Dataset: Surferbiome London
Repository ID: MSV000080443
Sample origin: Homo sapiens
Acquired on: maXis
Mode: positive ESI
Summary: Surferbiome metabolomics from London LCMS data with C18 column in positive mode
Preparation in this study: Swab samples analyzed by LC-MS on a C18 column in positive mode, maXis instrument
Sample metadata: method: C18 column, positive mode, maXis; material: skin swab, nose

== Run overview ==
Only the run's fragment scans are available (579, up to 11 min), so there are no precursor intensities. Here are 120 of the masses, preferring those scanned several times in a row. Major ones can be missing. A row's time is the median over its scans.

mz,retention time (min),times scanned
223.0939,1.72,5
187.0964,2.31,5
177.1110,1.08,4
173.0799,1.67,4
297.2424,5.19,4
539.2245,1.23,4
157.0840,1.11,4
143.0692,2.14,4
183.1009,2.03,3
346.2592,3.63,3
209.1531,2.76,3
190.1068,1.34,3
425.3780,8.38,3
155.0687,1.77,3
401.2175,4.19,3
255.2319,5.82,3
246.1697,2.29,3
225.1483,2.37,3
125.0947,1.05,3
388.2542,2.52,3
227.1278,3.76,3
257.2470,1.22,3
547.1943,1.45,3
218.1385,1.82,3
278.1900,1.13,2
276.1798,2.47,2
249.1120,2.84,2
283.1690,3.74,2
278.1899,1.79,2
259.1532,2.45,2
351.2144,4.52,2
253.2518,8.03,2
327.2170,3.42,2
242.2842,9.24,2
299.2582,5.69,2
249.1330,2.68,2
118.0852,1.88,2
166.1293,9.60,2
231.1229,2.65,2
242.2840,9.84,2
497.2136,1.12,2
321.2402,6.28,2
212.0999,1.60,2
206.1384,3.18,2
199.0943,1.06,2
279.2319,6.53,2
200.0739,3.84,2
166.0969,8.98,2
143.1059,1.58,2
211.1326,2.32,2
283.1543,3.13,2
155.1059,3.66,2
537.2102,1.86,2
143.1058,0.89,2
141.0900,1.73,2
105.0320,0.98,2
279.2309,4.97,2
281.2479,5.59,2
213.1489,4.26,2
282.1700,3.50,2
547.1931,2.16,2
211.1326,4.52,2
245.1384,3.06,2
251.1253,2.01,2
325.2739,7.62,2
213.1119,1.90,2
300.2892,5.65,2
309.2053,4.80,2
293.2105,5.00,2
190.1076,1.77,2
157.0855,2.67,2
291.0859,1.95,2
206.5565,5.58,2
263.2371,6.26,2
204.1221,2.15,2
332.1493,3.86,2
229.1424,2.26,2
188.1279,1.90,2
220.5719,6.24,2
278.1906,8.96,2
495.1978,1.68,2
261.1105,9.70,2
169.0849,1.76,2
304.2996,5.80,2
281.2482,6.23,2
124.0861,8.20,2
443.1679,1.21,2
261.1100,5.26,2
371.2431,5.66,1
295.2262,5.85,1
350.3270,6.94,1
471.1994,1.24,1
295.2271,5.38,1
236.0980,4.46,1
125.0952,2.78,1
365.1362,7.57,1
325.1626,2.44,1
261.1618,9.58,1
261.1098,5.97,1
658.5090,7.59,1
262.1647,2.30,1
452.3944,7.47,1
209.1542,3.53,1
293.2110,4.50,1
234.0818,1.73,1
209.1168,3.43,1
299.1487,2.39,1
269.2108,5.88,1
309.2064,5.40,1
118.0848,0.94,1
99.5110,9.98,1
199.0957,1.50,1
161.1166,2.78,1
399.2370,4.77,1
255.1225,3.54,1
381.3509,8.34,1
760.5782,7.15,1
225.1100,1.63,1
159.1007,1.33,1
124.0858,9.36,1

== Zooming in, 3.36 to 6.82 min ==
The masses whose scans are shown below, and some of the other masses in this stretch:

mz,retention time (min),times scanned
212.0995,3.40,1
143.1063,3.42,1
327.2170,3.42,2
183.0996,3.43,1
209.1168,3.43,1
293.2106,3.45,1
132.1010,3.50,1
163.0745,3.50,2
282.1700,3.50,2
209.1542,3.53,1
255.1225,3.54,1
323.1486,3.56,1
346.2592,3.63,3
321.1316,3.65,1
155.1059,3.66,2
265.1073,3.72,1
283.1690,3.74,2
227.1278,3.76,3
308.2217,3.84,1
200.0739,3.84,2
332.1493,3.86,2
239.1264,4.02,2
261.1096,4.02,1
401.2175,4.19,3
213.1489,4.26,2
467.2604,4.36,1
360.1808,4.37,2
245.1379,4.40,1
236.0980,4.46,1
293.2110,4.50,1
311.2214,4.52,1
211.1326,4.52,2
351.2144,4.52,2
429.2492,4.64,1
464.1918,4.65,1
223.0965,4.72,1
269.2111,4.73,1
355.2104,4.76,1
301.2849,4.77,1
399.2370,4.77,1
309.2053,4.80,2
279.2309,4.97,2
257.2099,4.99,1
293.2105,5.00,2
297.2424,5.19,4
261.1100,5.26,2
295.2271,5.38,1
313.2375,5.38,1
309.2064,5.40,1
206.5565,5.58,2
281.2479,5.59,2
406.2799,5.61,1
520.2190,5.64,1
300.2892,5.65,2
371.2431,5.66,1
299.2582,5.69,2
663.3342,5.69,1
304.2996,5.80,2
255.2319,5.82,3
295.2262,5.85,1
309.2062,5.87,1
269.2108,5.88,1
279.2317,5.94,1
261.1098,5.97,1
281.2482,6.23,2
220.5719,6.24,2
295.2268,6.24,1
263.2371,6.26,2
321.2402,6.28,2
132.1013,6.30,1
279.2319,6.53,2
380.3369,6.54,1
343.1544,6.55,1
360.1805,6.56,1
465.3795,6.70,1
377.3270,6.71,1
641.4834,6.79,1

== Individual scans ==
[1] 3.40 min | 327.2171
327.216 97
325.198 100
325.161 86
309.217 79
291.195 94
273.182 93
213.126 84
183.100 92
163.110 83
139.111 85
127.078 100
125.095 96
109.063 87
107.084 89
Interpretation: Ion formula probably C18H31O5+.

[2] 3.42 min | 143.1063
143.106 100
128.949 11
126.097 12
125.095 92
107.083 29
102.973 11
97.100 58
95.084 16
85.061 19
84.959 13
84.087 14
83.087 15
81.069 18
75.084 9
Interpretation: Ion formula C8H15O2+; adduct and structure open.
Annotated peaks:
  143.106: C8H15O2+ (precursor)
  125.095: C8H13O+ (H2O lost)
  97.100: C7H13+ (CH2O2 lost)
  81.069: C6H9+ (C2H6O2 lost)

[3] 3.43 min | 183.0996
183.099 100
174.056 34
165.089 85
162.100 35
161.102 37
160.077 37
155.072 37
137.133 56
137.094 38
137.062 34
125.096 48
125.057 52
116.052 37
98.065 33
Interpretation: Ion formula probably C8H16NaO3+. Some main peaks are unassigned, so the spectrum may be mixed.

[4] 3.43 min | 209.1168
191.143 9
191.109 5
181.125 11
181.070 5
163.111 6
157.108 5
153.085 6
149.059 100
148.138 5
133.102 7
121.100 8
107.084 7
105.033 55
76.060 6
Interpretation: Ion formula probably C12H17O3+. This scan alone may not settle the call.
Annotated peaks:
  163.111: C11H15O+ (CH2O2 lost)
  149.059: C9H9O2+ (C3H8O lost)
  121.100: C9H13+ (C3H4O3 lost)
  107.084: C8H11+
  105.033: C7H5O+
Candidates, with the chance of each:
  Oudenone, CCCC1CCC(=C2C(=O)CCC2=O)O1 as [M+H]+ 0.13
  Phialocetone E, CC(O)CC=CCCC1OC(=O)C=CC1O as [M+H-H2O]+ 0.03
  Narchinol B, CC1CC(O)C=C2C(=O)C=CC(O)C21C as [M+H]+ 0.03
  something else 0.81

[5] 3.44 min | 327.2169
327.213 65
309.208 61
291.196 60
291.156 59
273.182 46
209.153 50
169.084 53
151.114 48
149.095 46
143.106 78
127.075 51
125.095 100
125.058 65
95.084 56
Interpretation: Ion formula probably C18H31O5+.

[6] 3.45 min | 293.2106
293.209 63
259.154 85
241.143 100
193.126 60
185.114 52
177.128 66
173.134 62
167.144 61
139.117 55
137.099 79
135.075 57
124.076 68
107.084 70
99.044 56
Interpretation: Ion formula probably C18H29O3+. Some main peaks are unassigned, so the spectrum may be mixed.

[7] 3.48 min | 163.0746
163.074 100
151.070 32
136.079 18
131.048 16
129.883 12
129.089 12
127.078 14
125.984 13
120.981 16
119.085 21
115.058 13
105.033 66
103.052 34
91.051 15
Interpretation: Ion formula C10H11O2+; adduct and structure open. This scan alone may not settle the call.

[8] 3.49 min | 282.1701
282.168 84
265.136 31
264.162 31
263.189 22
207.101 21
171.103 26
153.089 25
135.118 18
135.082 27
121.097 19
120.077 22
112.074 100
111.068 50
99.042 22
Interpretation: Ion formula probably C15H24NO4+.

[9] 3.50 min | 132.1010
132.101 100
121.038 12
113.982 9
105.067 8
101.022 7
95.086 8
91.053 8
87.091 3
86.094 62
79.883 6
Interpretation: Losses from the precursor: CH2O2 to 86.094.

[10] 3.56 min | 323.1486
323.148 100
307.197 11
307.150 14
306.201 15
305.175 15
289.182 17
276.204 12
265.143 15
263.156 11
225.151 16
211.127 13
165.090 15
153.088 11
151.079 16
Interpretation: Ion formula probably C17H23O6+. The call may need more than this one scan.

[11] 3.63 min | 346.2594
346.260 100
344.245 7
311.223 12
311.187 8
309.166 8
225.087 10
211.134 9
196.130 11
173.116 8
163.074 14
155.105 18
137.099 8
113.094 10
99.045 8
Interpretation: Ion formula probably C18H36NO5+. This scan alone may not settle the call.

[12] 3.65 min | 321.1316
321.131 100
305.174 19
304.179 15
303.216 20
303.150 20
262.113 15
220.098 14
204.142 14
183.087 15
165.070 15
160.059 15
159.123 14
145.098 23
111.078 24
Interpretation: Ion formula probably C15H22NaO6+. This scan alone may not settle the call. Some main peaks are unassigned, so the spectrum may be mixed.

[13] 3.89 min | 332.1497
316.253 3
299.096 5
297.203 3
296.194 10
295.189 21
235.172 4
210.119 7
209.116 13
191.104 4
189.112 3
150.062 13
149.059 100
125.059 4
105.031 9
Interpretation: Ion formula C18H22NO5+; adduct and structure open.
Annotated peaks:
  209.116: C12H17O3+
  149.059: C9H9O2+
  125.059: C7H9O2+

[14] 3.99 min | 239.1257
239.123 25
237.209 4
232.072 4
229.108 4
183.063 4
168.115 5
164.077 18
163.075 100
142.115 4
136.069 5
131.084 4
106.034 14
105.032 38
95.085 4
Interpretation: Ion formula C11H20NaO4+; adduct and structure open. Another ion of the same compound would help confirm this.

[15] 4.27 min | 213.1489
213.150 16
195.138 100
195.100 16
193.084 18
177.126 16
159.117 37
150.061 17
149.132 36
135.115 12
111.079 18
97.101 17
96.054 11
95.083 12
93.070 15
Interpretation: Ion formula C12H21O3+; adduct and structure open.
Annotated peaks:
  213.150: C12H21O3+ (precursor)
  195.138: C12H19O2+ (H2O lost)
  177.126: C12H17O+ (2 H2O lost)
  149.132: C11H17+ (CH2O2 + H2O lost)
  135.115: C10H15+ (C2H6O3 lost)
  111.079: C7H11O+
  97.101: C7H13+
  93.070: C7H9+

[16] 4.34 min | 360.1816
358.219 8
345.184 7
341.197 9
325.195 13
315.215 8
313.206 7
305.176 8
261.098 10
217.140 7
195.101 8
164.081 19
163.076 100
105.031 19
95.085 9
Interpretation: Ion formula C20H26NO5+; adduct and structure open.
Annotated peaks:
  195.101: C11H15O3+
  163.076: C10H11O2+
  95.085: C7H11+

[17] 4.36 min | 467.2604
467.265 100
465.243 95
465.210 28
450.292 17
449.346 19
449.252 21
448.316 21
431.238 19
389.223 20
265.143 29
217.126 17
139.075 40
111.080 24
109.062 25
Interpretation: Losses from the precursor: 2 H2O to 431.238. By mass alone: 111.080 C7H11O+.

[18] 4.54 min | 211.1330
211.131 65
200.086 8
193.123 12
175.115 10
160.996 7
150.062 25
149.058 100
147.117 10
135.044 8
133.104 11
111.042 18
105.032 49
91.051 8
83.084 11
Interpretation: Ion formula C12H19O3+; adduct and structure open.
Annotated peaks:
  211.131: C12H19O3+ (precursor)
  193.123: C12H17O2+ (H2O lost)
  149.058: C9H9O2+
  147.117: C11H15+ (CH2O2 + H2O lost)
  105.032: C7H5O+
Candidates for C12H18O3 [M+H]+, with the chance of each:
  Polisin B, CC1=CCC(C2(C)CCC(=O)O2)CC1O 0.08
  C=CC(C)(O)CC=CC1(C)CCC(=O)O1 0.04
  something else 0.88

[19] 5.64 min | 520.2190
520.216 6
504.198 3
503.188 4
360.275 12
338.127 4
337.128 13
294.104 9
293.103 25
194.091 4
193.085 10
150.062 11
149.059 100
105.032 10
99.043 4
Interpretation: Ion formula C26H34NO10+; adduct and structure open. Likely class: Benzene and substituted derivatives.
Annotated peaks:
  520.216: C26H34NO10+ (precursor)
  337.128: C17H21O7+
  293.103: C18H15NO3+•
  193.085: C11H13O3+
  149.059: C9H9O2+
  105.032: C7H5O+
  99.043: C5H7O2+

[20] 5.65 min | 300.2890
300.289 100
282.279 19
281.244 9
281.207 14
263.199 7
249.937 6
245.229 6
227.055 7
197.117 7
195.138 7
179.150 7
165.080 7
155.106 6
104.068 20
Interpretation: Ion formula probably C18H38NO2+.

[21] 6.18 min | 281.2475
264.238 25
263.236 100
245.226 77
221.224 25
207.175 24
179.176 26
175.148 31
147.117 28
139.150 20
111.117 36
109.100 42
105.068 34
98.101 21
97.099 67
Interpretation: A weak lead: FA 18:2, C18H32O2, [M+H]+.

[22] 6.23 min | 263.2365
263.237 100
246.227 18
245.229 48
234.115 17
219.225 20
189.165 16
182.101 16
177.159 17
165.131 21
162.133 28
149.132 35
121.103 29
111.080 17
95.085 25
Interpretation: Comes out with scan 21, and the two masses fit one molecule, C18H32O2, as [M+H]+ there and [M+H-H2O]+ here. So this ion is probably C18H31O+.

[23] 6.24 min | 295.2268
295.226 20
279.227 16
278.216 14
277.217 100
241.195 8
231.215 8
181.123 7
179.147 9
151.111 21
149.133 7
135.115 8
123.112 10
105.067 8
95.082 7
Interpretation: Ion formula C18H31O3+; adduct and structure open.
Annotated peaks:
  295.226: C18H31O3+ (precursor)
  277.217: C18H29O2+ (H2O lost)
  241.195: C18H25+ (3 H2O lost)
  181.123: C11H17O2+
  151.111: C10H15O+
  135.115: C10H15+

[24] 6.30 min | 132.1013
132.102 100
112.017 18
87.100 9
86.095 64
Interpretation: Ion formula probably C6H14NO2+.
Annotated peaks:
  132.102: C6H14NO2+ (precursor)
  86.095: C5H12N+ (CH2O2 lost)

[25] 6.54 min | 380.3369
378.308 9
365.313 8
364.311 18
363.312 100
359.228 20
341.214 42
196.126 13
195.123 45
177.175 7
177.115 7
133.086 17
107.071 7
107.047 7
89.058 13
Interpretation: Ion formula probably C20H46NO5+.

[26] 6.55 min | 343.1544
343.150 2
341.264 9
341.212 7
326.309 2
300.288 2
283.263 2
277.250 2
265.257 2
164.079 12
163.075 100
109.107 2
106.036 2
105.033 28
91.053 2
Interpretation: Tentatively Di(propylene glycol) dibenzoate, CC(COCC(C)OC(=O)c1ccccc1)OC(=O)c1ccccc1 (C20H22O5, [M+H]+). This scan alone may not settle the call.
Annotated peaks:
  343.150: C20H23O5+ (precursor)
  163.075: C10H11O2+
  105.033: C7H5O+
Candidates for C20H22O5 [M+H]+, with the chance of each:
  Di(propylene glycol) dibenzoate, CC(COCC(C)OC(=O)c1ccccc1)OC(=O)c1ccccc1 0.65
  3-(3-benzoyloxypropoxy)propyl benzoate, O=C(OCCCOCCCOC(=O)c1ccccc1)c1ccccc1 0.05
  2-(2-benzoyloxypropoxy)propyl benzoate, CC(COC(=O)c1ccccc1)OCC(C)OC(=O)c1ccccc1 0.04
  something else 0.26

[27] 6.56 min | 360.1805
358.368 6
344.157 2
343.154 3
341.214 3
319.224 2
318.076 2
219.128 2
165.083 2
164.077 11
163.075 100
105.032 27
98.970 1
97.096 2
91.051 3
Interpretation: [M+NH4]+ of C20H22O5; probably Di(propylene glycol) dibenzoate, CC(COCC(C)OC(=O)c1ccccc1)OC(=O)c1ccccc1 or a near isomer. This scan alone may not settle the call.
Annotated peaks:
  163.075: C10H11O2+
  105.032: C7H5O+
Candidates for C20H22O5 [M+NH4]+, with the chance of each:
  Di(propylene glycol) dibenzoate, CC(COCC(C)OC(=O)c1ccccc1)OC(=O)c1ccccc1 0.46
  2-(2-benzoyloxypropoxy)propyl benzoate, CC(COC(=O)c1ccccc1)OCC(C)OC(=O)c1ccccc1 0.19
  2-(1-benzoyloxypropan-2-yloxy)propyl benzoate, CC(COC(=O)c1ccccc1)OC(C)COC(=O)c1ccccc1 0.09
  3-(3-benzoyloxypropoxy)propyl benzoate, O=C(OCCCOCCCOC(=O)c1ccccc1)c1ccccc1 0.08
  something else 0.18

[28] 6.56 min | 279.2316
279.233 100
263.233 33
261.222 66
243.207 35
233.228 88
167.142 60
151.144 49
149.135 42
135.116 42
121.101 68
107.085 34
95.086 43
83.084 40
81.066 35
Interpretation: By mass alone: 135.116 C10H15+, 121.101 C9H13+, 107.085 C8H11+, 95.086 C7H11+, 83.084 C6H11+.

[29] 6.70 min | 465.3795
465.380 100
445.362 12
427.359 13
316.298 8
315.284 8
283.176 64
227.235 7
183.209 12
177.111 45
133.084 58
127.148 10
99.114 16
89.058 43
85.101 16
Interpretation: By mass alone: 127.148 C9H19+, 85.101 C6H13+.

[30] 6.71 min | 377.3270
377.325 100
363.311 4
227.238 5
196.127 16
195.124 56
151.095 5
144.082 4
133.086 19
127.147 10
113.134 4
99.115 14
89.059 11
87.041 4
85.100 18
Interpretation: Ion C21H45O5+, likely [M+H]+ of C21H44O5; structure open.

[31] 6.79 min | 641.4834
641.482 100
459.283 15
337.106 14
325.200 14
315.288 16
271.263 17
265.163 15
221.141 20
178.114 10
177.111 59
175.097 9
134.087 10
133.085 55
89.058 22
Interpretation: Ion C33H69O11+, likely [M+H]+ of C33H68O11; structure open. Likely class: Organooxygen compounds.
Annotated peaks:
  641.482: C33H69O11+ (precursor)
  325.200: C18H29O5+
  315.288: C19H39O3+
  271.263: C17H35O2+
  265.163: C12H25O6+
  177.111: C8H17O4+
  133.085: C6H13O3+
Candidates for C33H68O11 [M+H]+, with the chance of each:
  C13-Alcohol-10-ethoxylate, CCCCCCCCCCCCCOCCOCCOCCOCCOCCOCCOCCOCCOCCOCCO 0.30
  something else 0.70

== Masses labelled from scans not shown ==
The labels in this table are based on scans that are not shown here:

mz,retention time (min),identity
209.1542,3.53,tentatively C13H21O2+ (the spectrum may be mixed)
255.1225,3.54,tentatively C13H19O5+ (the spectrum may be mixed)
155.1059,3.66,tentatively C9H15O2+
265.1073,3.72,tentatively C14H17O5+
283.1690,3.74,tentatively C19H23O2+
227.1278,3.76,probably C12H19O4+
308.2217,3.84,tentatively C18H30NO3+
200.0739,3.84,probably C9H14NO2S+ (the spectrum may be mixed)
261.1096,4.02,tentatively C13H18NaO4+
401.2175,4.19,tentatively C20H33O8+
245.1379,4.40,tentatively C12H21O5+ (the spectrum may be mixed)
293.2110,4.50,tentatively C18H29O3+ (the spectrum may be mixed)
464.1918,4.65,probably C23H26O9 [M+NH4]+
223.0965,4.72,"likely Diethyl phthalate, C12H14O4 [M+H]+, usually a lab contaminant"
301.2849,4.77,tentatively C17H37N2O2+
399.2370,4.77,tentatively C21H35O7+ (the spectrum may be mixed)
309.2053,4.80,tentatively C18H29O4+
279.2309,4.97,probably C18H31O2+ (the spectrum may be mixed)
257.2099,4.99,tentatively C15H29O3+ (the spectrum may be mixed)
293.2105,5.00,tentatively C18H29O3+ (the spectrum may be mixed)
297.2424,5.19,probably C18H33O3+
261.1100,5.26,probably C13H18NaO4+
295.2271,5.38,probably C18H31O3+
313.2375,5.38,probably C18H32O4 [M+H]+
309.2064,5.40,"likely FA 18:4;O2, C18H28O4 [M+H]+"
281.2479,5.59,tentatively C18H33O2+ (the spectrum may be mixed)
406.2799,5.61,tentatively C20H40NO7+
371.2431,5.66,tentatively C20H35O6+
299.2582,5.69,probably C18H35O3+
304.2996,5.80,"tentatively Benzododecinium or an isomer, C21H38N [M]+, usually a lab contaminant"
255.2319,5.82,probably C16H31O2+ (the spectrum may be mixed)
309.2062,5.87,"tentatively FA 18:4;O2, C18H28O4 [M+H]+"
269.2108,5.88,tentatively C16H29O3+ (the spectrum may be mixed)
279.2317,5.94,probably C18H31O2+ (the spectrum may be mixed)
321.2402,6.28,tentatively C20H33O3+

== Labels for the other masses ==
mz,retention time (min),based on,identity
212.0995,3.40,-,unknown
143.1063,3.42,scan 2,C8H15O2+
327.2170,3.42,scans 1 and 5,tentatively C18H31O5+
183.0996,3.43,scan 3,tentatively C8H16NaO3+ (the spectrum may be mixed)
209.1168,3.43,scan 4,tentatively C12H17O3+
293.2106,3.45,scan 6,tentatively C18H29O3+ (the spectrum may be mixed)
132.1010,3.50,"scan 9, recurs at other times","unknown (perhaps background, or a peak's tail)"
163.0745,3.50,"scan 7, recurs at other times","probably C10H11O2+ (perhaps background, or a peak's tail)"
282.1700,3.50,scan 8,tentatively C15H24NO4+
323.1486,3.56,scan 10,tentatively C17H23O6+
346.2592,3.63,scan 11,tentatively C18H36NO5+
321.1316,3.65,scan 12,tentatively C15H22NaO6+ (the spectrum may be mixed)
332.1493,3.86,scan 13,C18H22NO5+
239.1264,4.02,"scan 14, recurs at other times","probably C11H20NaO4+ (perhaps background, or a peak's tail)"
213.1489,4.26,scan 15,C12H21O3+
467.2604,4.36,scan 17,unknown
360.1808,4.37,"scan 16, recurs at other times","C20H26NO5+ (perhaps background, or a peak's tail)"
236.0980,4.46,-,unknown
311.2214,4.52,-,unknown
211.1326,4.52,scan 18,C12H19O3+
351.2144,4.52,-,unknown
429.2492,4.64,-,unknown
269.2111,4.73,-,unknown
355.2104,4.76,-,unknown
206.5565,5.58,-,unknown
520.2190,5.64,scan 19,C26H34NO10+
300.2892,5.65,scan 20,tentatively C18H38NO2+
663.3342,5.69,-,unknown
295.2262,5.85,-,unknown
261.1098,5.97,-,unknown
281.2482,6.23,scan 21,"tentatively FA 18:2, C18H32O2 [M+H]+"
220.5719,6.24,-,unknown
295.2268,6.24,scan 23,C18H31O3+
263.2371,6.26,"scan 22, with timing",probably [M+H-H2O]+ of the molecule that gives 281.2482 (tentatively FA 18:2)
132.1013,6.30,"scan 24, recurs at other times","tentatively C6H14NO2+ (perhaps background, or a peak's tail)"
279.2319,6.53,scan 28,unknown
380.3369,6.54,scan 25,tentatively C20H46NO5+
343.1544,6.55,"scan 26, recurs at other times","tentatively Di(propylene glycol) dibenzoate, C20H22O5 [M+H]+, usually a lab contaminant (perhaps background, or a peak's tail)"
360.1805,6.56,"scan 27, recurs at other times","likely Di(propylene glycol) dibenzoate or an isomer, C20H22O5 [M+NH4]+, usually a lab contaminant (perhaps background, or a peak's tail)"
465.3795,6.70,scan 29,unknown
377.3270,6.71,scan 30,probably C21H44O5 [M+H]+
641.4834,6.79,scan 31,probably C33H68O11 [M+H]+

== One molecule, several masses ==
- At 6.23 min, 2 masses probably come from one molecule, tentatively FA 18:2 (C18H32O2): 281.2482 [M+H]+ and 263.2371 [M+H-H2O]+.